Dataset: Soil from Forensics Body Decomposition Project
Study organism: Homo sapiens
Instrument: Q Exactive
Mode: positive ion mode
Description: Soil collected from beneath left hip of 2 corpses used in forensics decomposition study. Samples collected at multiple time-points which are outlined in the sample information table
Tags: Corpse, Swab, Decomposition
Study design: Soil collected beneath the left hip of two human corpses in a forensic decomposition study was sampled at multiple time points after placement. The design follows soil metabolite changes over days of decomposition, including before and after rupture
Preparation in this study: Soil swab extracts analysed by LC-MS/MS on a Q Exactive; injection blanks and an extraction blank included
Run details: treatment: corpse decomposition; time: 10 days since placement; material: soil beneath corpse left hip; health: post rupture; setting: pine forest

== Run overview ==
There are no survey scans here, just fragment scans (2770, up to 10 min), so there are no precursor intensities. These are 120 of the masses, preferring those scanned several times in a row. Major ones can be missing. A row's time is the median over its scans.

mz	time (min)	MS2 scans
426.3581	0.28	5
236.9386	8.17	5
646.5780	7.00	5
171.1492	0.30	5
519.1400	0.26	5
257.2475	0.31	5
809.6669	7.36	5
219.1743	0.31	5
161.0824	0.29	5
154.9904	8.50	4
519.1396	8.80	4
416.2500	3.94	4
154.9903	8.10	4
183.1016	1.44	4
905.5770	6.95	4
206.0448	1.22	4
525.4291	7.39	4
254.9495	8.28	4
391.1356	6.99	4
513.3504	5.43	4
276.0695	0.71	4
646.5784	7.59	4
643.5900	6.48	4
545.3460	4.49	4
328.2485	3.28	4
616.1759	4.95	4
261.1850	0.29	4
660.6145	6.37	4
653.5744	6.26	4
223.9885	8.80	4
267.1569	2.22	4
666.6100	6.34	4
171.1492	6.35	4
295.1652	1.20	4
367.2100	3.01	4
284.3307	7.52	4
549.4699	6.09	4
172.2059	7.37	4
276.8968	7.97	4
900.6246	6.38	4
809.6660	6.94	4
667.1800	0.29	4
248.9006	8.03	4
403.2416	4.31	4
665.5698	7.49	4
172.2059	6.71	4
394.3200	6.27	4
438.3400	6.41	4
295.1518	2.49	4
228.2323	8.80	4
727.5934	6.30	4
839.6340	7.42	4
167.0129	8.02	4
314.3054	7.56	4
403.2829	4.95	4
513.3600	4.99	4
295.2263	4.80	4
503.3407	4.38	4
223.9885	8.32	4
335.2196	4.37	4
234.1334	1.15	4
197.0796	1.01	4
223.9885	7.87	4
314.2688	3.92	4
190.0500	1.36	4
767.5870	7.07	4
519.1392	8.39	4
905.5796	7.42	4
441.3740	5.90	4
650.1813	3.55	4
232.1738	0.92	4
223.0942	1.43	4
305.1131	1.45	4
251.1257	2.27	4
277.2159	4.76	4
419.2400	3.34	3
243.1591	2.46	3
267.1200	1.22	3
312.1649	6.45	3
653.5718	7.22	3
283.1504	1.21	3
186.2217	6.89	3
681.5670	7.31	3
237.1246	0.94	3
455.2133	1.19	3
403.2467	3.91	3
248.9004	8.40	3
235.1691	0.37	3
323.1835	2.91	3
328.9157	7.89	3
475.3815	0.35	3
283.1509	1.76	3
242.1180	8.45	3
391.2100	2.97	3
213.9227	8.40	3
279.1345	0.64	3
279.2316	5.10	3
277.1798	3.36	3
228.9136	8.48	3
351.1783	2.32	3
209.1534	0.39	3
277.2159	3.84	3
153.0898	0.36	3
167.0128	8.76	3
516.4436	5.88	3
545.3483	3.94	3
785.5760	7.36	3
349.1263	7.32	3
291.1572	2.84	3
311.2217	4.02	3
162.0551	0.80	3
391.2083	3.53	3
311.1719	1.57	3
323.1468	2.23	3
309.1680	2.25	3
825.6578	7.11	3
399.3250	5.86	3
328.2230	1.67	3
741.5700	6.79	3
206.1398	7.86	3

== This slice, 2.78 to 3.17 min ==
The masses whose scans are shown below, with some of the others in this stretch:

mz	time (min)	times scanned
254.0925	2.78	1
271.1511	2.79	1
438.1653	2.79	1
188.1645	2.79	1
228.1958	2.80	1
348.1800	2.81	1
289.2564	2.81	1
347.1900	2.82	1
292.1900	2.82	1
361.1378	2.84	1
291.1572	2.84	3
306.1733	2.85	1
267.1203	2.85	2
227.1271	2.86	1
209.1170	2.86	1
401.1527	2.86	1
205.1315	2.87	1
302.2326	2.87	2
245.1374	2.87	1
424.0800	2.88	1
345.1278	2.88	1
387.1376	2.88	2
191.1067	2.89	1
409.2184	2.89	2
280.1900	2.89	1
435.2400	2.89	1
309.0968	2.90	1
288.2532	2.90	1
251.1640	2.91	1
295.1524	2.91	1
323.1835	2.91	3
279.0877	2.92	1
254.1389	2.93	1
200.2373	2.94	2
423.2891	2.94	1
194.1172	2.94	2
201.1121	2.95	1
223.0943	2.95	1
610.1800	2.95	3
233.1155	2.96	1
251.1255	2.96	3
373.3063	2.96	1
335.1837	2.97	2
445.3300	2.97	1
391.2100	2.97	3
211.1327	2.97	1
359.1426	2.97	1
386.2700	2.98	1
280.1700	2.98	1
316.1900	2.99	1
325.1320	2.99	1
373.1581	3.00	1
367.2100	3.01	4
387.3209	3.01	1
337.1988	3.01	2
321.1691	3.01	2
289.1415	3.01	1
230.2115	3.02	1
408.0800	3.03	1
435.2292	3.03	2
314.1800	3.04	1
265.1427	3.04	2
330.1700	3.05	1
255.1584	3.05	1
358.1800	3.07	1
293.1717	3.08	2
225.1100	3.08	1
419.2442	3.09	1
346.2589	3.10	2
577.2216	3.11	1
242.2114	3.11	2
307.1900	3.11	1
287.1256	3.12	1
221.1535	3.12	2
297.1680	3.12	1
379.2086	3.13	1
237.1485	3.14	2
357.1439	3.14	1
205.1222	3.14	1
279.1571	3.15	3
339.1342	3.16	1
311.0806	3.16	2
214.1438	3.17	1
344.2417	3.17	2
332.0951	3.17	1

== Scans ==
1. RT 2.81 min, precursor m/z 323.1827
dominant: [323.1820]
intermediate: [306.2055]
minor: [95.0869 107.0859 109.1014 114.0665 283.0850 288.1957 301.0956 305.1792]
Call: Low-mass fragments fit 109.1014 C8H13+, 107.0859 C8H11+.

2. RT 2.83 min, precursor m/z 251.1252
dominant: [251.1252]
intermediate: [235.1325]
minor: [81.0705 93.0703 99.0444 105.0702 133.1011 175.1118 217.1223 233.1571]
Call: Tentative composition C12H20NaO4+.
Annotated peaks: 81.0705 = C6H9+; 93.0703 = C7H9+; 99.0444 = C5H7O2+; 105.0702 = C8H9+; 175.1118 = C12H15O+; 251.1252 = C12H20NaO4+ precursor

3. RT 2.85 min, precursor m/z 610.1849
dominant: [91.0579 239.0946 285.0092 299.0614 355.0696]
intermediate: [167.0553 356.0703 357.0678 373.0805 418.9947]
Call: Likely siloxane background ion.

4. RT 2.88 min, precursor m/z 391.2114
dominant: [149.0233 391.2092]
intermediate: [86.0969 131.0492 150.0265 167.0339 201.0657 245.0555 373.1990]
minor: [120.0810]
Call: Low-mass fragments fit 120.0810 C8H10N+, 86.0969 C5H12N+.

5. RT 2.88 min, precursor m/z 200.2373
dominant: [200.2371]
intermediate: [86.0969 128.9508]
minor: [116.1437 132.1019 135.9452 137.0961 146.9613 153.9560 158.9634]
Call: Composition C13H30N+; not identified further.

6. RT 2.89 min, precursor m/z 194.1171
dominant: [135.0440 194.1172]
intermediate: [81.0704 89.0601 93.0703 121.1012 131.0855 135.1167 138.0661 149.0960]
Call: Composition C11H16NO2+; not identified further.
Annotated peaks: 81.0704 = C6H9+; 93.0703 = C7H9+; 131.0855 = C10H11+; 135.0440 = C8H7O2+; 149.0960 = C10H13O+; 194.1172 = C11H16NO2+ precursor

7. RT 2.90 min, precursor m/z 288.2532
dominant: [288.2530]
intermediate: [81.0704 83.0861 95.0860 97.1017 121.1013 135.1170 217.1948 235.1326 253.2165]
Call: Tentative composition C16H34NO3+.
Annotated peaks: 81.0704 = C6H9+; 83.0861 = C6H11+; 95.0860 = C7H11+; 97.1017 = C7H13+; 217.1948 = C16H25+; 253.2165 = C16H29O2+; 288.2530 = C16H34NO3+ precursor

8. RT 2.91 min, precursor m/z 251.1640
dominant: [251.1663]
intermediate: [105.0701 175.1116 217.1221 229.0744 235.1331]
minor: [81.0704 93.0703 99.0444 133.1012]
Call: Tentative composition C15H23O3+. This spectrum alone may not be enough to confirm it.
Annotated peaks: 81.0704 = C6H9+; 93.0703 = C7H9+; 99.0444 = C5H7O2+; 105.0701 = C8H9+; 175.1116 = C12H15O+; 217.1221 = C14H17O2+; 235.1331 = C14H19O3+; 251.1663 = C15H23O3+ precursor

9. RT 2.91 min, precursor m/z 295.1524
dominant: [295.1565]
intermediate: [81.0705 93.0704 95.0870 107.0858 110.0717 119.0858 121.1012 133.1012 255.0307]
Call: Tentative composition C16H23O5+.
Annotated peaks: 81.0705 = C6H9+; 93.0704 = C7H9+; 107.0858 = C8H11+; 119.0858 = C9H11+; 295.1565 = C16H23O5+ precursor

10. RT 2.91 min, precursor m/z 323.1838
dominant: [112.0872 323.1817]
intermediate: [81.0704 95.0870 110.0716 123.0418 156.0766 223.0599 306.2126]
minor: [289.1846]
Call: Low-mass fragments fit 156.0766 C6H10N3O2+, 81.0704 C6H9+.

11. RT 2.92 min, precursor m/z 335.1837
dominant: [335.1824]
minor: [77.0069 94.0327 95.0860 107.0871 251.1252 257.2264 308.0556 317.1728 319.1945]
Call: Losses from the precursor: H2O to 317.1728. Low-mass fragments fit 95.0860 C7H11+.

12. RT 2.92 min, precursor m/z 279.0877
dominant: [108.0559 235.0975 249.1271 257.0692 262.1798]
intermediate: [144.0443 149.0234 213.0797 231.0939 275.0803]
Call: Losses from the precursor: CO2 to 235.0975.

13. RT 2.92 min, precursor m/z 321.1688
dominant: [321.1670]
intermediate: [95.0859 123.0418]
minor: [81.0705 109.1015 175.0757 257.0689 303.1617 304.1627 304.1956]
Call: Low-mass fragments fit 109.1015 C8H13+, 95.0859 C7H11+, 81.0705 C6H9+.

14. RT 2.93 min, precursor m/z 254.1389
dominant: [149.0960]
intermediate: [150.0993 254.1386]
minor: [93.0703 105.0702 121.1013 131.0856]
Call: Composition C13H20NO4+; not identified further. This ion alone may not settle the call.
Annotated peaks: 93.0703 = C7H9+; 105.0702 = C8H9+; 131.0856 = C10H11+; 149.0960 = C10H13O+; 254.1386 = C13H20NO4+ precursor

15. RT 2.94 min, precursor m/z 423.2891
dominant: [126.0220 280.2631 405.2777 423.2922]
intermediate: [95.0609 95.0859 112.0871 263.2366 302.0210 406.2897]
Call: Low-mass fragments fit 95.0859 C7H11+, 95.0609 C5H7N2+. Tentative formulas, best first: C21H39N6OS+, score 0.14.

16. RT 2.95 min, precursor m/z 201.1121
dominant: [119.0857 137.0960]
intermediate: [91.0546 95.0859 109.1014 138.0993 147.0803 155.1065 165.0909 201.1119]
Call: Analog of Hydroxysebacic acid (O=C(O)CCCCCCC(O)CC(=O)O); mass difference -18.0106, -H2O. That gives C10H17O4+. Likely change: water lost: an anhydro form, or an in-source dehydration ion of the same compound. Treat the relationship as a lead only.
Annotated peaks: 91.0546 = C7H7+; 95.0859 = C7H11+; 109.1014 = C8H13+; 119.0857 = C9H11+; 137.0960 = C9H13O+; 147.0803 = C10H11O+; 155.1065 = C9H15O2+; 165.0909 = C10H13O2+; 201.1119 = C10H17O4+ precursor

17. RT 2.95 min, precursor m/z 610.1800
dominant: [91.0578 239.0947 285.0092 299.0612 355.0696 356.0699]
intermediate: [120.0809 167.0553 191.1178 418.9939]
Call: Likely siloxane background ion.

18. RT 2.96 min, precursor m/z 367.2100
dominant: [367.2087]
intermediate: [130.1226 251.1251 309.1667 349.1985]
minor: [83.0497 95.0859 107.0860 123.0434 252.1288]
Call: Low-mass fragments fit 107.0860 C8H11+, 95.0859 C7H11+, 83.0497 C5H7O+.

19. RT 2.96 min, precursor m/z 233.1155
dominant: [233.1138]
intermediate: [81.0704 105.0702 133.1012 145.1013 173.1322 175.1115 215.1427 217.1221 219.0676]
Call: Ion C12H18NaO3+, likely [M+Na]+ of C12H18O3; structure open.
Annotated peaks: 81.0704 = C6H9+; 105.0702 = C8H9+; 175.1115 = C12H15O+; 233.1138 = C12H18NaO3+ precursor

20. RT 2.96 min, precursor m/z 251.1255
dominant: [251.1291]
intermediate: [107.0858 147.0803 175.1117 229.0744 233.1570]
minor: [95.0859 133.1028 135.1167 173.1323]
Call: Low-mass fragments fit 107.0858 C8H11+, 95.0859 C7H11+.

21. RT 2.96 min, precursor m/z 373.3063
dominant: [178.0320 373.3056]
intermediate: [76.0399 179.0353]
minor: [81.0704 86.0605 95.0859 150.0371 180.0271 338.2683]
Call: Low-mass fragments fit 95.0859 C7H11+, 86.0605 C4H8NO+, 76.0399 C2H6NO2+.

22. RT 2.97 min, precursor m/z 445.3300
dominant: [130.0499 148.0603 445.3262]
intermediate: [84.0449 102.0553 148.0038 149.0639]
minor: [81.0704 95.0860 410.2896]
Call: Low-mass fragments fit 130.0499 C5H8NO3+, 102.0553 C4H8NO2+, 95.0860 C7H11+, 84.0449 C4H6NO+, 81.0704 C6H9+. Possible markers: 84.0449 (glutamate or glutamine fragment).

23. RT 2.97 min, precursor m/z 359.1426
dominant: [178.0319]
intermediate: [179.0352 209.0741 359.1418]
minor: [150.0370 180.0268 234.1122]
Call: [M+H]+ of C19H22N2O3S; a weak lead is CNCCN1C(=O)C(O)C(c2ccc(OC)cc2)Sc2ccccc21 or something close to it.
Ranked candidates for C19H22N2O3S [M+H]+: CNCCN1C(=O)C(O)C(c2ccc(OC)cc2)Sc2ccccc21: 47%; Deacetyl-O-demethyldiltiazem, CN(C)CCN1C(=O)C(O)C(c2ccc(O)cc2)Sc2ccccc21: 24%; not listed: 29%
Annotated peaks: 150.0370 = C8H8NS+; 178.0319 = C9H8NOS+; 209.0741 = C10H13N2OS+; 234.1122 = C13H16NO3+; 359.1418 = C19H23N2O3S+ precursor

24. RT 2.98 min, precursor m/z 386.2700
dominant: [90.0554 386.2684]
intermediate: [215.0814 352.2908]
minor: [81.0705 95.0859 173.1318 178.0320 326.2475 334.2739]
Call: Low-mass fragments fit 95.0859 C7H11+, 90.0554 C3H8NO2+, 81.0705 C6H9+. Tentative formulas, best first: C24H36NO3+, score 0.22; C21H40NO3S+, score 0.11. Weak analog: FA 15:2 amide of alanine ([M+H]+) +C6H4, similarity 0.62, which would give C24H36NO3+.

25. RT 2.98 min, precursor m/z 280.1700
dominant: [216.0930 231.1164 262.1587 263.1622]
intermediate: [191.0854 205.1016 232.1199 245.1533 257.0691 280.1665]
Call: [M+H]+ of C19H21NO, probably E-10-Hydroxynortriptyline, CNCCC=C1c2ccccc2CC(O)c2ccccc21. Likely class: Dibenzocycloheptenes.
Ranked candidates for C19H21NO [M+H]+: E-10-Hydroxynortriptyline, CNCCC=C1c2ccccc2CC(O)c2ccccc21: 72%; not listed: 28%
Annotated peaks: 191.0854 = C15H11+; 205.1016 = C16H13+; 216.0930 = C17H12+•; 231.1164 = C18H15+; 262.1587 = C19H20N+

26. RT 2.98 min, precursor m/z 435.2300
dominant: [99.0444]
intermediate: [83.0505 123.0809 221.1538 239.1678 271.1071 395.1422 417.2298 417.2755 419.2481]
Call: Not annotated.

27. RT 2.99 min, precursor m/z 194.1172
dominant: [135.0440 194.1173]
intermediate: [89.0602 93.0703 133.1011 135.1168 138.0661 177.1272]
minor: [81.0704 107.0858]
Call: Composition C11H16NO2+; not identified further.
Annotated peaks: 81.0704 = C6H9+; 93.0703 = C7H9+; 107.0858 = C8H11+; 135.0440 = C8H7O2+; 194.1173 = C11H16NO2+ precursor

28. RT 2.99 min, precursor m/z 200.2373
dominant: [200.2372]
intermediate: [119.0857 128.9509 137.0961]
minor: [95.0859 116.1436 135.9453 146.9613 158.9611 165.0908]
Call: Tentative composition C13H30N+.

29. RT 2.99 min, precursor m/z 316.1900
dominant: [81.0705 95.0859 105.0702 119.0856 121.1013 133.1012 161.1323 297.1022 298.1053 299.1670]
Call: Low-mass fragments fit 161.1323 C12H17+, 119.0856 C9H11+, 105.0702 C8H9+, 95.0859 C7H11+, 81.0705 C6H9+.

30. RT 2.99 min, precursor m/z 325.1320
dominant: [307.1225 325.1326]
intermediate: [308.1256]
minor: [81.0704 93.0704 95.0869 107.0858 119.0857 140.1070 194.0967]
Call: Losses from the precursor: H2O to 307.1225. Low-mass fragments fit 119.0857 C9H11+, 107.0858 C8H11+, 93.0704 C7H9+, 81.0704 C6H9+. Tentative formulas, best first: C15H22N2O4P+, score 0.14.

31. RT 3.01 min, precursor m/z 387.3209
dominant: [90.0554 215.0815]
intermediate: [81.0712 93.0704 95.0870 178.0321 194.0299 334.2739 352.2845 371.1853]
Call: Losses from the precursor: H2O + NH3 to 352.2845. Low-mass fragments fit 93.0704 C7H9+, 90.0554 C3H8NO2+.

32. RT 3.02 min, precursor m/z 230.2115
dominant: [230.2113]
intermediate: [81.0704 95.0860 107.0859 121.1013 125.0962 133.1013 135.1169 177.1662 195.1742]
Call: Tentative composition C13H28NO2+.

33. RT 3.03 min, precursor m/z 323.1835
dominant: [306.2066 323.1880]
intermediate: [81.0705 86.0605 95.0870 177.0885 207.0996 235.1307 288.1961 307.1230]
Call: Low-mass fragments fit 86.0605 C4H8NO+, 81.0705 C6H9+.

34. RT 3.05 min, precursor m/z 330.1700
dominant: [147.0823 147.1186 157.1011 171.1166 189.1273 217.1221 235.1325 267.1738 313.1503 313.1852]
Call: Composition C19H24NO4+; not identified further.
Annotated peaks: 157.1011 = C12H13+; 171.1166 = C13H15+; 189.1273 = C13H17O+; 217.1221 = C14H17O2+; 235.1325 = C14H19O3+

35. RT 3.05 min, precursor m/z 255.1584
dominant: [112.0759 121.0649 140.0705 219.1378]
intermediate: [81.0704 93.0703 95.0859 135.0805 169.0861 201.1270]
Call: Losses from the precursor: 2 H2O to 219.1378, 3 H2O to 201.1270. Low-mass fragments fit 95.0859 C7H11+, 93.0703 C7H9+, 81.0704 C6H9+.

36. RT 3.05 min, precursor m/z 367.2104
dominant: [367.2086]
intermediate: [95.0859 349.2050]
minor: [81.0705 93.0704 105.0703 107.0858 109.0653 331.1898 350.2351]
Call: Losses from the precursor: 2 H2O to 331.1898. Low-mass fragments fit 107.0858 C8H11+, 105.0703 C8H9+, 95.0859 C7H11+, 93.0704 C7H9+, 81.0705 C6H9+.

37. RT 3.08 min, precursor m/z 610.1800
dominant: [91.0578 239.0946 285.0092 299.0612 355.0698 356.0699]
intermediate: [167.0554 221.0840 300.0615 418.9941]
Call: Likely siloxane background ion.

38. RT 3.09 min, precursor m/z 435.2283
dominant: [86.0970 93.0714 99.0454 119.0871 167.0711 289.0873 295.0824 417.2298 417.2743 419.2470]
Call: Low-mass fragments fit 86.0970 C5H12N+. Possible markers: 86.0970 (leucine or isoleucine immonium).

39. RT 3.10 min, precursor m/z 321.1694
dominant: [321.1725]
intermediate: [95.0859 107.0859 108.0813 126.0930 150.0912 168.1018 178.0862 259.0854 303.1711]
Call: Tentative composition C18H25O5+. This scan alone may not settle the call.

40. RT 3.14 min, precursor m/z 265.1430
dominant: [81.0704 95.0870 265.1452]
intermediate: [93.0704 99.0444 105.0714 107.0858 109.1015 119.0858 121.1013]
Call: Composition C15H21O4+; not identified further.
Annotated peaks: 81.0704 = C6H9+; 93.0704 = C7H9+; 99.0444 = C5H7O2+; 107.0858 = C8H11+; 109.1015 = C8H13+; 119.0858 = C9H11+; 265.1452 = C15H21O4+ precursor

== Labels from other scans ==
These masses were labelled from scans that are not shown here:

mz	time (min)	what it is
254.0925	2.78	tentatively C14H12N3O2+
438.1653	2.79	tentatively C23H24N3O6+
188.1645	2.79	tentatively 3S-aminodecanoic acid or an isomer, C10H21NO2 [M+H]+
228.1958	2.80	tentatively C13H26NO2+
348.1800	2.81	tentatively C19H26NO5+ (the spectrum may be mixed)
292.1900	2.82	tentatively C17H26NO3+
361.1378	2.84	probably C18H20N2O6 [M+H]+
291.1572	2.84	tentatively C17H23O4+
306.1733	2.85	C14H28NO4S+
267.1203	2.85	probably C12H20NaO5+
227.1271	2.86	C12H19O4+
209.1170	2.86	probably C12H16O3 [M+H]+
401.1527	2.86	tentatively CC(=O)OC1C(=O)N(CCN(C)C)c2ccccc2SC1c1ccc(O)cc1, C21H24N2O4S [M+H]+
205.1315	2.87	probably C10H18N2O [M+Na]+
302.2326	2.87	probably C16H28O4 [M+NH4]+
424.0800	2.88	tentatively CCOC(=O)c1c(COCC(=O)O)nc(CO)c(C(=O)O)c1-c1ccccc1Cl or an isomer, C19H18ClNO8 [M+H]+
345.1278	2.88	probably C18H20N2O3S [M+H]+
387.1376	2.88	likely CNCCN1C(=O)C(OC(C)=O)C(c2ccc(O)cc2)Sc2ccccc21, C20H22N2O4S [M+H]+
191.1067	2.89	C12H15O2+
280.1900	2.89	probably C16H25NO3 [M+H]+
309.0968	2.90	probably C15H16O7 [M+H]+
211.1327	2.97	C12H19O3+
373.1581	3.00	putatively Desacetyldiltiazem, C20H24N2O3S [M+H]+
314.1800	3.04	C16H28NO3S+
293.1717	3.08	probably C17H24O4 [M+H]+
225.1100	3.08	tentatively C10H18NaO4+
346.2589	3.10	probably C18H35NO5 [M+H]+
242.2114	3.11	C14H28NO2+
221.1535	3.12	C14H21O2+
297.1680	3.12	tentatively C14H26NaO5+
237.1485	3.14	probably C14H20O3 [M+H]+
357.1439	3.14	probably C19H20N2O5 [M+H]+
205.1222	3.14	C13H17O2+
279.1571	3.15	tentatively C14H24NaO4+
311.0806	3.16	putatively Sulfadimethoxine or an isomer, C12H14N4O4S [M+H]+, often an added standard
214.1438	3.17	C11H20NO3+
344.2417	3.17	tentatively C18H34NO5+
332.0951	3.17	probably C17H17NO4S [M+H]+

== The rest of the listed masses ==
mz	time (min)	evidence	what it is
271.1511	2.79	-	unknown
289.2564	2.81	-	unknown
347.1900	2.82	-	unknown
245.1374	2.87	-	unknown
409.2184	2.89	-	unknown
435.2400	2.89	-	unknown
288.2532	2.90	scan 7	tentatively C16H34NO3+
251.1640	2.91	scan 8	tentatively C15H23O3+
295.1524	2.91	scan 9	tentatively C16H23O5+
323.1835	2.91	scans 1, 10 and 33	unknown
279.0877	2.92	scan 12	unknown
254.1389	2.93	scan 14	probably C13H20NO4+
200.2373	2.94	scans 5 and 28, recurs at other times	probably C13H30N+ (perhaps background, or a peak's tail)
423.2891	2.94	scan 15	unknown
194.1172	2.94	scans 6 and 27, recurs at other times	C11H16NO2+ (perhaps background, or a peak's tail)
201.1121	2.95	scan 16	C10H17O4+
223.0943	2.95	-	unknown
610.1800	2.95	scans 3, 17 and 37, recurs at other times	probably a siloxane background ion (perhaps background, or a peak's tail)
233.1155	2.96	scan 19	probably C12H18O3 [M+Na]+
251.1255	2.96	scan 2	tentatively C12H20NaO4+
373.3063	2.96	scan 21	unknown
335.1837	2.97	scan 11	unknown
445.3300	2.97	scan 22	unknown
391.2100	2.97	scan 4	unknown
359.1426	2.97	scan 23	tentatively CNCCN1C(=O)C(O)C(c2ccc(OC)cc2)Sc2ccccc21 or an isomer, C19H22N2O3S [M+H]+
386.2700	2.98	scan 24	unknown
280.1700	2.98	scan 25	likely E-10-Hydroxynortriptyline, C19H21NO [M+H]+
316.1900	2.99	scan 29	unknown
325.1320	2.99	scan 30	unknown
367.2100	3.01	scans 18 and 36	unknown
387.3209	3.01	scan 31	unknown
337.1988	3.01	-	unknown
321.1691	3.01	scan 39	tentatively C18H25O5+
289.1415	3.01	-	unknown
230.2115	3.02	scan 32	tentatively C13H28NO2+
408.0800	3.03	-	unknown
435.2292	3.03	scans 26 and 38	unknown
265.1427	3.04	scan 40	C15H21O4+
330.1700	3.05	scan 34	C19H24NO4+
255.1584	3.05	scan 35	unknown
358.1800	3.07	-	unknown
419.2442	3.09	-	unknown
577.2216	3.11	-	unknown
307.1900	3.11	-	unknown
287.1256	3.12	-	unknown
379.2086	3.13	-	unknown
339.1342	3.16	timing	probably [M+H-H2O]+ of the molecule that gives 357.1439 (C19H20N2O5)

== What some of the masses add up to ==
- At 3.14 min, 2 masses probably come from one molecule, C19H20N2O5: 357.1439 [M+H]+ and 339.1342 [M+H-H2O]+.